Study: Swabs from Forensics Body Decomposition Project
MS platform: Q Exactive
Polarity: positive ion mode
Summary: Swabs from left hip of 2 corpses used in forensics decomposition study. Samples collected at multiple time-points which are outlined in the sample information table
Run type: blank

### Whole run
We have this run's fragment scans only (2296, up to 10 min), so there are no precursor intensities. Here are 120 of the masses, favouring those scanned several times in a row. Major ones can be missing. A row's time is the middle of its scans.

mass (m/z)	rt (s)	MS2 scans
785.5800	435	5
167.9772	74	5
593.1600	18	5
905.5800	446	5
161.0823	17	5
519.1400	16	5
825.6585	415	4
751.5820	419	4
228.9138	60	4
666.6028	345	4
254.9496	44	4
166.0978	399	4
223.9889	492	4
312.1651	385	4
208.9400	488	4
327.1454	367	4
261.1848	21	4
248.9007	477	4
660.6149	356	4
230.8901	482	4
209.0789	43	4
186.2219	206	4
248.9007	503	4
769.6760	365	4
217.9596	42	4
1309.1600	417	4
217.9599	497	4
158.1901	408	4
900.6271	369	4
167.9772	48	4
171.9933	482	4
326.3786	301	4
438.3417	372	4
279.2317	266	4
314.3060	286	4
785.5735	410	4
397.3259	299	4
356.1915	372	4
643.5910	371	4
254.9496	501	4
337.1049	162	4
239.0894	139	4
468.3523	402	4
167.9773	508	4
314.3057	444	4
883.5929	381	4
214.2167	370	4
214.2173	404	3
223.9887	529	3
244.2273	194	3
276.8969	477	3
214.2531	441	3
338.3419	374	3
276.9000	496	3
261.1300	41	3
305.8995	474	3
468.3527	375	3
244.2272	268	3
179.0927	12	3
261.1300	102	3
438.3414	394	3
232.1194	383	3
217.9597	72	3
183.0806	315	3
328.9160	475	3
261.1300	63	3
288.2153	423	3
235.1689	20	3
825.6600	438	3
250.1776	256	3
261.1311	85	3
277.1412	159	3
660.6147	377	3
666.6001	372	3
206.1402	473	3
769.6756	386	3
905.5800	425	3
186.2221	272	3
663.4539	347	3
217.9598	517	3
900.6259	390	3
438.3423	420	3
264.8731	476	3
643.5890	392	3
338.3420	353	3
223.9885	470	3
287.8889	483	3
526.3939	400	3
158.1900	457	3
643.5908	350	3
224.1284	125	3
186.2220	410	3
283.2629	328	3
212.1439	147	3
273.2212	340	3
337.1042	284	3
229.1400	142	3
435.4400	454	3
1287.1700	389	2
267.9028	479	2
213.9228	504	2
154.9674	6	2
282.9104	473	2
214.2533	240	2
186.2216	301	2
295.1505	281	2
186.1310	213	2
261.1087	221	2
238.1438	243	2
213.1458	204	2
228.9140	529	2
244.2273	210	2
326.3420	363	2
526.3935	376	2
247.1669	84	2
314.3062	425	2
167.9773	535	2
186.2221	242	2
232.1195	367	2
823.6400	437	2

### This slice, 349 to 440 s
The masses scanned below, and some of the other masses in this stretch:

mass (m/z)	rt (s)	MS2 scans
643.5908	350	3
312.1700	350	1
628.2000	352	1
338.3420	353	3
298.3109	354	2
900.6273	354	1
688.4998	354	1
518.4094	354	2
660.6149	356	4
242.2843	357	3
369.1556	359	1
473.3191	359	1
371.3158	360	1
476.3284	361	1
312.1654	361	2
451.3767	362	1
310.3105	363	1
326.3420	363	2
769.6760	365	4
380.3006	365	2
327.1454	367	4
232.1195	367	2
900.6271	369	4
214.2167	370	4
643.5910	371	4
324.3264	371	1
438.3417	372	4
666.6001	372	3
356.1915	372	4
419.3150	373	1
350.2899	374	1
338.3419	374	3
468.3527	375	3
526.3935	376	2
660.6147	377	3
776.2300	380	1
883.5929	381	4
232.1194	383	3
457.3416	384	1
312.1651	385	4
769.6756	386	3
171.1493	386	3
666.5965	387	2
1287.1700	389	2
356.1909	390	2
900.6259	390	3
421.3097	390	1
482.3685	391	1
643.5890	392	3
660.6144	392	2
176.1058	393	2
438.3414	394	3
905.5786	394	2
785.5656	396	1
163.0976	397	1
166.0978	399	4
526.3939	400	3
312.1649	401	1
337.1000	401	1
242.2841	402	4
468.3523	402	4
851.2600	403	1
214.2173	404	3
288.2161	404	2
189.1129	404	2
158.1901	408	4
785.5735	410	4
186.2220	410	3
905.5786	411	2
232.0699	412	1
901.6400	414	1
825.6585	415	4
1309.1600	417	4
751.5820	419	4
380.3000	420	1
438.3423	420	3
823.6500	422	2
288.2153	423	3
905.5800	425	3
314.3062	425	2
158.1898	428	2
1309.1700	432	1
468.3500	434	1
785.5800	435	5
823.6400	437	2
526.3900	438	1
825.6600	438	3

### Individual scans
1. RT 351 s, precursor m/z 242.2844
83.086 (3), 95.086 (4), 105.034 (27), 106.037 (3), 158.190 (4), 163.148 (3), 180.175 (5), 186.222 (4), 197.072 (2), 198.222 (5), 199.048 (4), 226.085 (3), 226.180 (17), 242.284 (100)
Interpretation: Ion formula probably C16H36N+. This spectrum alone may not be enough to confirm it.

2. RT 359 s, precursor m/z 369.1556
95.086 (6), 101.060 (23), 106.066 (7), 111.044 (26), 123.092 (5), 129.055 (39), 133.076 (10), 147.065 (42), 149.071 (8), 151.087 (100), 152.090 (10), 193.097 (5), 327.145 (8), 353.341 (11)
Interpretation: Tentatively COc1ccc(C=NNC(=O)CC(=O)NN=Cc2ccc(OC)cc2)cc1 (C19H20N4O4, [M+H]+). (p = 0.68).
Chance of each structure for C19H20N4O4 [M+H]+: 0.68 COc1ccc(C=NNC(=O)CC(=O)NN=Cc2ccc(OC)cc2)cc1 | 0.32 other
Fragment ions: 95.086 C7H11+ | 101.060 C5H9O2+ | 106.066 C7H8N+ | 111.044 C6H7O2+ | 123.092 C7H11N2+ | 129.055 C6H9O3+ | 133.076 C8H9N2+ | 147.065 C6H11O4+ | 151.087 C8H11N2O+ | 193.097 C10H13N2O2+ | 327.145 C17H19N4O3+ (loss of C2H2O)

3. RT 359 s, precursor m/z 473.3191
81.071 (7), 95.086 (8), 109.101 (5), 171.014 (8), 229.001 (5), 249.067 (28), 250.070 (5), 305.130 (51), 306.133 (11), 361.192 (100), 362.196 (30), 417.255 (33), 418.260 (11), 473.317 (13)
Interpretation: Ion C29H46O3P+, likely [M+H]+ of C29H45O3P; structure open. (p = 0.92). Likely class: Benzene and substituted derivatives.
Chance of each structure for C29H45O3P [M+H]+: 0.25 CC(C)(C)c1ccc(OP(C)(=O)Oc2ccc(C(C)(C)C)cc2C(C)(C)C)c(C(C)(C)C)c1 | 0.14 bis(2,4-ditert-butylphenyl) methyl phosphite, COP(Oc1ccc(C(C)(C)C)cc1C(C)(C)C)Oc1ccc(C(C)(C)C)cc1C(C)(C)C | 0.11 Cc1cc(C(C)(C)C)c(OP(O)Oc2ccc(C(C)(C)C)cc2C(C)(C)C)c(C(C)(C)C)c1 | 0.50 other
Fragment ions: 81.071 C6H9+ | 95.086 C7H11+ | 109.101 C8H13+ | 249.067 C13H14O3P+ | 305.130 C17H22O3P+ | 361.192 C21H30O3P+ | 417.255 C25H38O3P+ (loss of C4H8) | 473.317 precursor

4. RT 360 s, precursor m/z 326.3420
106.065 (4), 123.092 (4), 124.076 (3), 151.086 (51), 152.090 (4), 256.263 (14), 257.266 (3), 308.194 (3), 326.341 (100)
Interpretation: Ion formula C21H44NO+; adduct and structure open. This scan alone may not settle the call.

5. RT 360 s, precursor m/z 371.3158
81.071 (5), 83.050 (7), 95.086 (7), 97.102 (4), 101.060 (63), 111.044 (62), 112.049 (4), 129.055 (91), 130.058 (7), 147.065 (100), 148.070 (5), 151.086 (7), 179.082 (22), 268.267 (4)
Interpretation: [M+H]+ of C22H42O4, probably Di(2-ethylhexyl) adipate, CCCCC(CC)COC(=O)CCCCC(=O)OCC(CC)CCCC. (p = 0.83).
Chance of each structure for C22H42O4 [M+H]+: 0.83 Di(2-ethylhexyl) adipate, CCCCC(CC)COC(=O)CCCCC(=O)OCC(CC)CCCC | 0.17 other
Fragment ions: 83.050 C5H7O+ | 95.086 C7H11+ | 97.102 C7H13+ | 101.060 C5H9O2+ | 111.044 C6H7O2+ | 129.055 C6H9O3+ | 147.065 C6H11O4+

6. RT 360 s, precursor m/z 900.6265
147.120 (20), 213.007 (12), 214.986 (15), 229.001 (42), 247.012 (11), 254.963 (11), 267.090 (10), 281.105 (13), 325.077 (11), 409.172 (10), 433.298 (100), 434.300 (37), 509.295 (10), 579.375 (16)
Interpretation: Ion formula probably C43H91NNaO16+. This ion alone may not settle the call. (p = 0.53).
Fragment ions: 267.090 C16H13NO3+• | 281.105 C17H15NO3+• | 325.077 C11H17O11+ | 409.172 C17H29O11+ | 509.295 C22H46NaO11+ | 579.375 C27H56NaO11+

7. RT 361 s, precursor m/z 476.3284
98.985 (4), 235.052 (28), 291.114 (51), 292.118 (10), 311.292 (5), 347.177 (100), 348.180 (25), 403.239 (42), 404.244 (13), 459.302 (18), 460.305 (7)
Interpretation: Tentatively bis(2,4-ditert-butylphenyl) hydrogen phosphite, CC(C)(C)c1ccc(OP(O)Oc2ccc(C(C)(C)C)cc2C(C)(C)C)c(C(C)(C)C)c1 (C28H43O3P, [M+NH4]+). (p = 0.58). Likely class: Benzene and substituted derivatives.
Chance of each structure for C28H43O3P [M+NH4]+: 0.58 bis(2,4-ditert-butylphenyl) hydrogen phosphite, CC(C)(C)c1ccc(OP(O)Oc2ccc(C(C)(C)C)cc2C(C)(C)C)c(C(C)(C)C)c1 | 0.42 other
Fragment ions: 235.052 C12H12O3P+ | 291.114 C16H20O3P+ | 347.177 C20H28O3P+ | 403.239 C24H36O3P+ (loss of C4H11N) | 459.302 C28H44O3P+ (loss of NH3)

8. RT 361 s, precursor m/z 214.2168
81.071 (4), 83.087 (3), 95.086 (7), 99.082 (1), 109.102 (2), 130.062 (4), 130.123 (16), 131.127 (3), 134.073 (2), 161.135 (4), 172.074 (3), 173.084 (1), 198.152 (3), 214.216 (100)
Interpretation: Ion C13H28NO+, likely [M+H]+ of C13H27NO; structure open. (p = 0.78).
Fragment ions: 83.087 C6H11+ | 95.086 C7H11+ | 99.082 C6H11O+ | 130.123 C7H16NO+ (loss of C6H12) | 214.216 precursor

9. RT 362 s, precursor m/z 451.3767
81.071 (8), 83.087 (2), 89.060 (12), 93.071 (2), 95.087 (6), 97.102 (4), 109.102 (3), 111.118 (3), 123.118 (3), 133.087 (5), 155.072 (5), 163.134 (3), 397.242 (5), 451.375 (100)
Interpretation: Small ions: 109.102 C8H13+, 97.102 C7H13+, 89.060 C4H9O2+.

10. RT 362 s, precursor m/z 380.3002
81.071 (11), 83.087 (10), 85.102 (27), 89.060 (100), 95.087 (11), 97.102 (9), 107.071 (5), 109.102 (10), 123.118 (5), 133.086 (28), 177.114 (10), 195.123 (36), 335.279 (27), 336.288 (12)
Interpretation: Ion C19H42NO6+, likely [M+NH4]+ of C19H38O6; structure open. (p = 0.94).
Fragment ions: 83.087 C6H11+ | 85.102 C6H13+ | 89.060 C4H9O2+ | 107.071 C4H11O3+ | 133.086 C6H13O3+ | 195.123 C8H19O5+ | 335.279 C18H39O5+ (loss of CH3NO)

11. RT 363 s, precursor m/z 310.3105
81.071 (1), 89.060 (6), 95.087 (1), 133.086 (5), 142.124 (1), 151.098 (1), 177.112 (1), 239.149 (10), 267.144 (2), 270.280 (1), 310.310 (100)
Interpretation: Small ions: 89.060 C4H9O2+.

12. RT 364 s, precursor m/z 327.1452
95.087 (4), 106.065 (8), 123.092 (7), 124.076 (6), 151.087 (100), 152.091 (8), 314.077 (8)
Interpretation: Candidate ion formulas, none certain: C17H19N4O3+ 0.64. Top candidate: [M+H]+ of C17H18N4O3. If C17H19N4O3+: assigned ions: 151.087 C8H11N2O+, 124.076 C7H10NO+, 123.092 C7H11N2+, 106.065 C7H8N+.

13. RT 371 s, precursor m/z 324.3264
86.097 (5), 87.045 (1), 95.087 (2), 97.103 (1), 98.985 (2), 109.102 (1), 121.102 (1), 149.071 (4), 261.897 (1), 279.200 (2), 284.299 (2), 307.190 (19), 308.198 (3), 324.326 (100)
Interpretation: Small ions: 109.102 C8H13+, 86.097 C5H12N+.

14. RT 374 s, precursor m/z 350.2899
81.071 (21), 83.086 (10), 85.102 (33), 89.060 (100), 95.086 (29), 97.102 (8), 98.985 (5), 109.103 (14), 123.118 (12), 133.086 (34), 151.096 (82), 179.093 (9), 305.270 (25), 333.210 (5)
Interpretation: Ion C18H40NO5+, likely [M+NH4]+ of C18H36O5; structure open. (p = 0.93).
Chance of each structure for C18H36O5 [M+NH4]+: 0.15 CCCCCCCCCCCOCCOCCOCCOC=O (in silico) | 0.85 other
Fragment ions: 83.086 C6H11+ | 85.102 C6H13+ | 95.086 C7H11+ | 97.102 C7H13+ | 123.118 C9H15+ | 151.096 C6H15O4+ | 179.093 C7H15O5+ | 305.270 C17H37O4+ (loss of CH3NO)

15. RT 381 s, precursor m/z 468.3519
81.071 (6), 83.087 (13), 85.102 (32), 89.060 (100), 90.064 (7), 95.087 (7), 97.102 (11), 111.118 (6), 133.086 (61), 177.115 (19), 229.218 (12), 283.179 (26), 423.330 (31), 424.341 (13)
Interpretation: Precursor loses CH3NO to 423.330. Small ions: 97.102 C7H13+, 89.060 C4H9O2+, 85.102 C6H13+. Candidate ion formulas, none certain: C23H50NO8+ 0.25.

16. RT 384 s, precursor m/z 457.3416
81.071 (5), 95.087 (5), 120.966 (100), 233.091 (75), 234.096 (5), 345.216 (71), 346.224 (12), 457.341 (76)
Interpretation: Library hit: Tris(2-ethylhexyl)phosphate; C24H51O4P; [M+Na]+; CCCCC(CC)COP(=O)(OCC(CC)CCCC)OCC(CC)CCCC.
Fragment ions: 233.091 C8H19NaO4P+ | 345.216 C16H35NaO4P+ | 457.341 precursor

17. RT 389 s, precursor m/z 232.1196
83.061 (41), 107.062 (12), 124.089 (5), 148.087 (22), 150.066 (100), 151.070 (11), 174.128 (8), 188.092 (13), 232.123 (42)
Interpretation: Ion C11H14N5O+, likely [M+H]+ of C11H13N5O; structure open. This scan alone may not settle the call. (p = 0.78).
Fragment ions: 83.061 C4H7N2+ | 148.087 C8H10N3+ (loss of C3H4N2O) | 150.066 C7H8N3O+ (loss of C4H6N2)

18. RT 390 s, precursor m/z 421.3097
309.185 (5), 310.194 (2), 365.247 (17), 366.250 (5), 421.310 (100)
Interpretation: The ion is best explained as C29H41O2+.
Fragment ions: 309.185 C21H25O2+ | 365.247 C25H33O2+ (loss of C4H8) | 421.310 precursor

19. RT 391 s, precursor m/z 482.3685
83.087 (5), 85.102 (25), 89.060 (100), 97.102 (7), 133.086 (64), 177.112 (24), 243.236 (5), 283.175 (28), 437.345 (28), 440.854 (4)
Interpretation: Ion C24H52NO8+, likely [M+NH4]+ of C24H48O8; structure open. (p = 0.84). Likely class: Carboxylic acids and derivatives.
Fragment ions: 83.087 C6H11+ | 85.102 C6H13+ | 89.060 C4H9O2+ | 97.102 C7H13+ | 133.086 C6H13O3+ | 177.112 C8H17O4+ | 283.175 C12H27O7+

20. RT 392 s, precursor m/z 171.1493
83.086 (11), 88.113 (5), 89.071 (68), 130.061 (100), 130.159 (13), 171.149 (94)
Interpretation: Ion formula probably C9H19N2O+.

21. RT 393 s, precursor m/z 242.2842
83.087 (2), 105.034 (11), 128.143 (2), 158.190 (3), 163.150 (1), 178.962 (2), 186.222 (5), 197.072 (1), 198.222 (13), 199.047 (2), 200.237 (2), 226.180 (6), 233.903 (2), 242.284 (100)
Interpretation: Ion formula C16H36N+; adduct and structure open. This scan alone may not settle the call.

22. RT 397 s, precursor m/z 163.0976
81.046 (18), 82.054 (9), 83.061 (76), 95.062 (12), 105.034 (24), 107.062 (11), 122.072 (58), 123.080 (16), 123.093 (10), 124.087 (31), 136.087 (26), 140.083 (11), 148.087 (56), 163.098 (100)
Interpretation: Ion formula C8H11N4+; adduct and structure open. This scan alone may not settle the call. (p = 0.98).
Fragment ions: 83.061 C4H7N2+ (loss of C4H4N2) | 122.072 C6H8N3+ (loss of C2H3N) | 123.080 C6H9N3+• | 124.087 C6H10N3+ (loss of C2HN) | 136.087 C7H10N3+ (loss of HCN) | 163.098 precursor

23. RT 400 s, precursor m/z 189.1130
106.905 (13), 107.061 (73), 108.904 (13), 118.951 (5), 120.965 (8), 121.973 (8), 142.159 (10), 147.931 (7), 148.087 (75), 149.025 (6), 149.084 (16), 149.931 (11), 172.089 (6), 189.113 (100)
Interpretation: Ion formula C10H13N4+; adduct and structure open. This scan alone may not settle the call. (p = 0.91).
Fragment ions: 107.061 C6H7N2+ (loss of C4H6N2) | 148.087 C8H10N3+ (loss of C2H3N) | 189.113 precursor

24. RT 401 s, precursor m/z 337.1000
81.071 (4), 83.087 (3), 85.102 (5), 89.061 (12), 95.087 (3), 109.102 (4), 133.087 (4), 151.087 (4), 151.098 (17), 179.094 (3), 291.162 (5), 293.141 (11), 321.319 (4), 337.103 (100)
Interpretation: Small ions: 151.087 C8H11N2O+.

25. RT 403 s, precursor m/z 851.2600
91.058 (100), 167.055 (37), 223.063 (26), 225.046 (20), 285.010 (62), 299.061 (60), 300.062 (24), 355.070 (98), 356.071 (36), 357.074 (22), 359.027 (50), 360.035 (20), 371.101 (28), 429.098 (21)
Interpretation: Likely siloxane background ion. (p = 0.95)

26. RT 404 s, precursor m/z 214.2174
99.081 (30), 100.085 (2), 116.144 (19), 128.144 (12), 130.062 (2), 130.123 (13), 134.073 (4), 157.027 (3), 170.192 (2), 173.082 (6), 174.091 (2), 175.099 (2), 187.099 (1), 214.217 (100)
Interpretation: Ion formula probably C13H28NO+. This scan alone may not settle the call. (p = 0.73).
Fragment ions: 99.081 C6H11O+ | 116.144 C7H18N+ (loss of C6H10O) | 128.144 C8H18N+ (loss of C5H10O) | 130.123 C7H16NO+ (loss of C6H12) | 170.192 C11H24N+ (loss of C2H4O) | 214.217 precursor

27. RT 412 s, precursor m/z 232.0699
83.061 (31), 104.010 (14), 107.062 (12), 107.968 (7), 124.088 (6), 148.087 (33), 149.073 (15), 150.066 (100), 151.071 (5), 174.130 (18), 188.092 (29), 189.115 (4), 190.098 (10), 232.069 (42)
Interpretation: Small ions: 148.087 C8H10N3+, 83.061 C4H7N2+.

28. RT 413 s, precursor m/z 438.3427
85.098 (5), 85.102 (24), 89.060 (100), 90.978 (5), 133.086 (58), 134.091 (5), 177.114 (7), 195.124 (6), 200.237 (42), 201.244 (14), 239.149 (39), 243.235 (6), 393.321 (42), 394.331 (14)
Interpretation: Ion formula probably C22H48NO7+. This spectrum alone may not be enough to confirm it. (p = 0.55).
Fragment ions: 85.102 C6H13+ | 89.060 C4H9O2+ | 133.086 C6H13O3+ | 200.237 C13H30N+ | 239.149 C10H23O6+ | 393.321 C21H45O6+ (loss of CH3NO)

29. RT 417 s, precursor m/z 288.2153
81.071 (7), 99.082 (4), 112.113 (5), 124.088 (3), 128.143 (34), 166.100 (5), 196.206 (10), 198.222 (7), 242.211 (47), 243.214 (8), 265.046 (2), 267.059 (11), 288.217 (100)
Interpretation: Ion formula probably C15H30NO4+. (p = 0.76).
Fragment ions: 81.071 C6H9+ | 128.143 C8H18N+ | 196.206 C13H26N+ (loss of C2H4O4) | 198.222 C13H28N+ (loss of C2H2O4) | 242.211 C14H28NO2+ (loss of CH2O2) | 288.217 precursor

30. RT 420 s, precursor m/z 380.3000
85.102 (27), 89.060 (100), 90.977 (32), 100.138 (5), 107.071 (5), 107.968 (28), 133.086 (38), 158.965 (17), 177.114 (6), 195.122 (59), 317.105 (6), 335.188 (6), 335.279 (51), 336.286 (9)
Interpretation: Precursor loses CH3NO to 335.279. Candidate ion formulas, none certain: C19H42NO6+ 0.58. Top candidate: [M+NH4]+ of C19H38O6. If C19H42NO6+: peaks explained: 335.279 C18H39O5+, 195.122 C8H19O5+, 133.086 C6H13O3+, 107.071 C4H11O3+, 89.060 C4H9O2+.

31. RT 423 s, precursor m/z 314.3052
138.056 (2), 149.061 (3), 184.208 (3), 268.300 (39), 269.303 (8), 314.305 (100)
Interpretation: Precursor loses CH2O2 to 268.300. Candidate ion formulas, none certain: C19H40NO2+ 0.76. Top candidate: [M+H]+ of C19H39NO2.

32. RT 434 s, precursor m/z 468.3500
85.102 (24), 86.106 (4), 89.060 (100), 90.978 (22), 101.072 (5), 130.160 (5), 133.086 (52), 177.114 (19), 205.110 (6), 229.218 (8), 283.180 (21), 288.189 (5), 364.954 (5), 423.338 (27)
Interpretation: Small ions: 101.072 C4H9N2O+, 89.060 C4H9O2+.

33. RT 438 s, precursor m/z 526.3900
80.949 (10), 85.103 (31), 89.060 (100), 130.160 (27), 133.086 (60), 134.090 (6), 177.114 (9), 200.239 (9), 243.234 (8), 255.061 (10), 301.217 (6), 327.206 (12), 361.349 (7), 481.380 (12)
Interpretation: Small ions: 133.086 C6H13O3+, 89.060 C4H9O2+.

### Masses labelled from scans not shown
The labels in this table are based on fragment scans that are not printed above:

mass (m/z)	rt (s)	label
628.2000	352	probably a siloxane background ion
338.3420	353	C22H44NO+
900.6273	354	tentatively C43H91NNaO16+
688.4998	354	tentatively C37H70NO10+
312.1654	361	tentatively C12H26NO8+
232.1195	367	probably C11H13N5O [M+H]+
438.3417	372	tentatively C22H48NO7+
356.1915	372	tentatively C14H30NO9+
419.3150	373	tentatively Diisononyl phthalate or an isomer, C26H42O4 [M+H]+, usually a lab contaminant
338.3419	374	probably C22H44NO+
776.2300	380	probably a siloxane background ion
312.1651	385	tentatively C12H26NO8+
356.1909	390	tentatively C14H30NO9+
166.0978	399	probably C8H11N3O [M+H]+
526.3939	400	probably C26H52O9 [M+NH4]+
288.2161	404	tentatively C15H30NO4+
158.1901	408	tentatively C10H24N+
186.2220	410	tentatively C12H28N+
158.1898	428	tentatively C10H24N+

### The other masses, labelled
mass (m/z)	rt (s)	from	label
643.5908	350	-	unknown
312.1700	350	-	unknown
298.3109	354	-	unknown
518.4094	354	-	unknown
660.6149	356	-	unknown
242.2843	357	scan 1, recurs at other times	tentatively C16H36N+ (perhaps background, or a peak's tail)
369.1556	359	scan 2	tentatively COc1ccc(C=NNC(=O)CC(=O)NN=Cc2ccc(OC)cc2)cc1, C19H20N4O4 [M+H]+
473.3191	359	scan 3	probably C29H45O3P [M+H]+
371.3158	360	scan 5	likely Di(2-ethylhexyl) adipate, C22H42O4 [M+H]+, usually a lab contaminant
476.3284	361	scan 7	tentatively bis(2,4-ditert-butylphenyl) hydrogen phosphite, C28H43O3P [M+NH4]+, usually a lab contaminant
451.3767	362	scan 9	unknown
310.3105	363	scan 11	unknown
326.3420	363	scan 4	probably C21H44NO+
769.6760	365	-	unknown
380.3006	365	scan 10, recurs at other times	probably C19H38O6 [M+NH4]+ (perhaps background, or a peak's tail)
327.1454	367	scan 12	unknown
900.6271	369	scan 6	tentatively C43H91NNaO16+
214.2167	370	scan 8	probably C13H27NO [M+H]+
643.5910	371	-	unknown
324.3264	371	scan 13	unknown
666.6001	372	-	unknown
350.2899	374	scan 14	probably C18H36O5 [M+NH4]+
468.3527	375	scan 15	unknown
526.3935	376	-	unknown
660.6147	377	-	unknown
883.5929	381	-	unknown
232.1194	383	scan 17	probably C11H13N5O [M+H]+
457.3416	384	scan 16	putatively Tris(2-ethylhexyl)phosphate, C24H51O4P [M+Na]+, usually a lab contaminant
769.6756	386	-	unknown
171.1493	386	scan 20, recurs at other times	tentatively C9H19N2O+ (perhaps background, or a peak's tail)
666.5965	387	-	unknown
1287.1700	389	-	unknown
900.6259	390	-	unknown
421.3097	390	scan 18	C29H41O2+
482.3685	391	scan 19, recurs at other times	probably C24H48O8 [M+NH4]+ (perhaps background, or a peak's tail)
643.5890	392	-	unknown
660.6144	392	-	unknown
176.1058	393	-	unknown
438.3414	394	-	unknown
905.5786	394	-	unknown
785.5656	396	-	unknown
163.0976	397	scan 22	probably C8H11N4+
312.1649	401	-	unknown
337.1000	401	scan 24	unknown
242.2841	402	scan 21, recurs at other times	probably C16H36N+ (perhaps background, or a peak's tail)
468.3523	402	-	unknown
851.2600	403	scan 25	probably a siloxane background ion
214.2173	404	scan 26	tentatively C13H28NO+
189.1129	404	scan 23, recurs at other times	probably C10H13N4+ (perhaps background, or a peak's tail)
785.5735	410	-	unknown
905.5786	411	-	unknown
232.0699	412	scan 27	unknown
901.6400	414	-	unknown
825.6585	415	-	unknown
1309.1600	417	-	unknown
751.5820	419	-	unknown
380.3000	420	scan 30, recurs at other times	unknown (perhaps background, or a peak's tail)
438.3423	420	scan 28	tentatively C22H48NO7+
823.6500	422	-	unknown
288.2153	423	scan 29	tentatively C15H30NO4+
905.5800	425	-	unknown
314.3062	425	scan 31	unknown
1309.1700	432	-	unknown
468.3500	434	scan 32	unknown
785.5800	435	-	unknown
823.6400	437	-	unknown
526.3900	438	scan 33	unknown
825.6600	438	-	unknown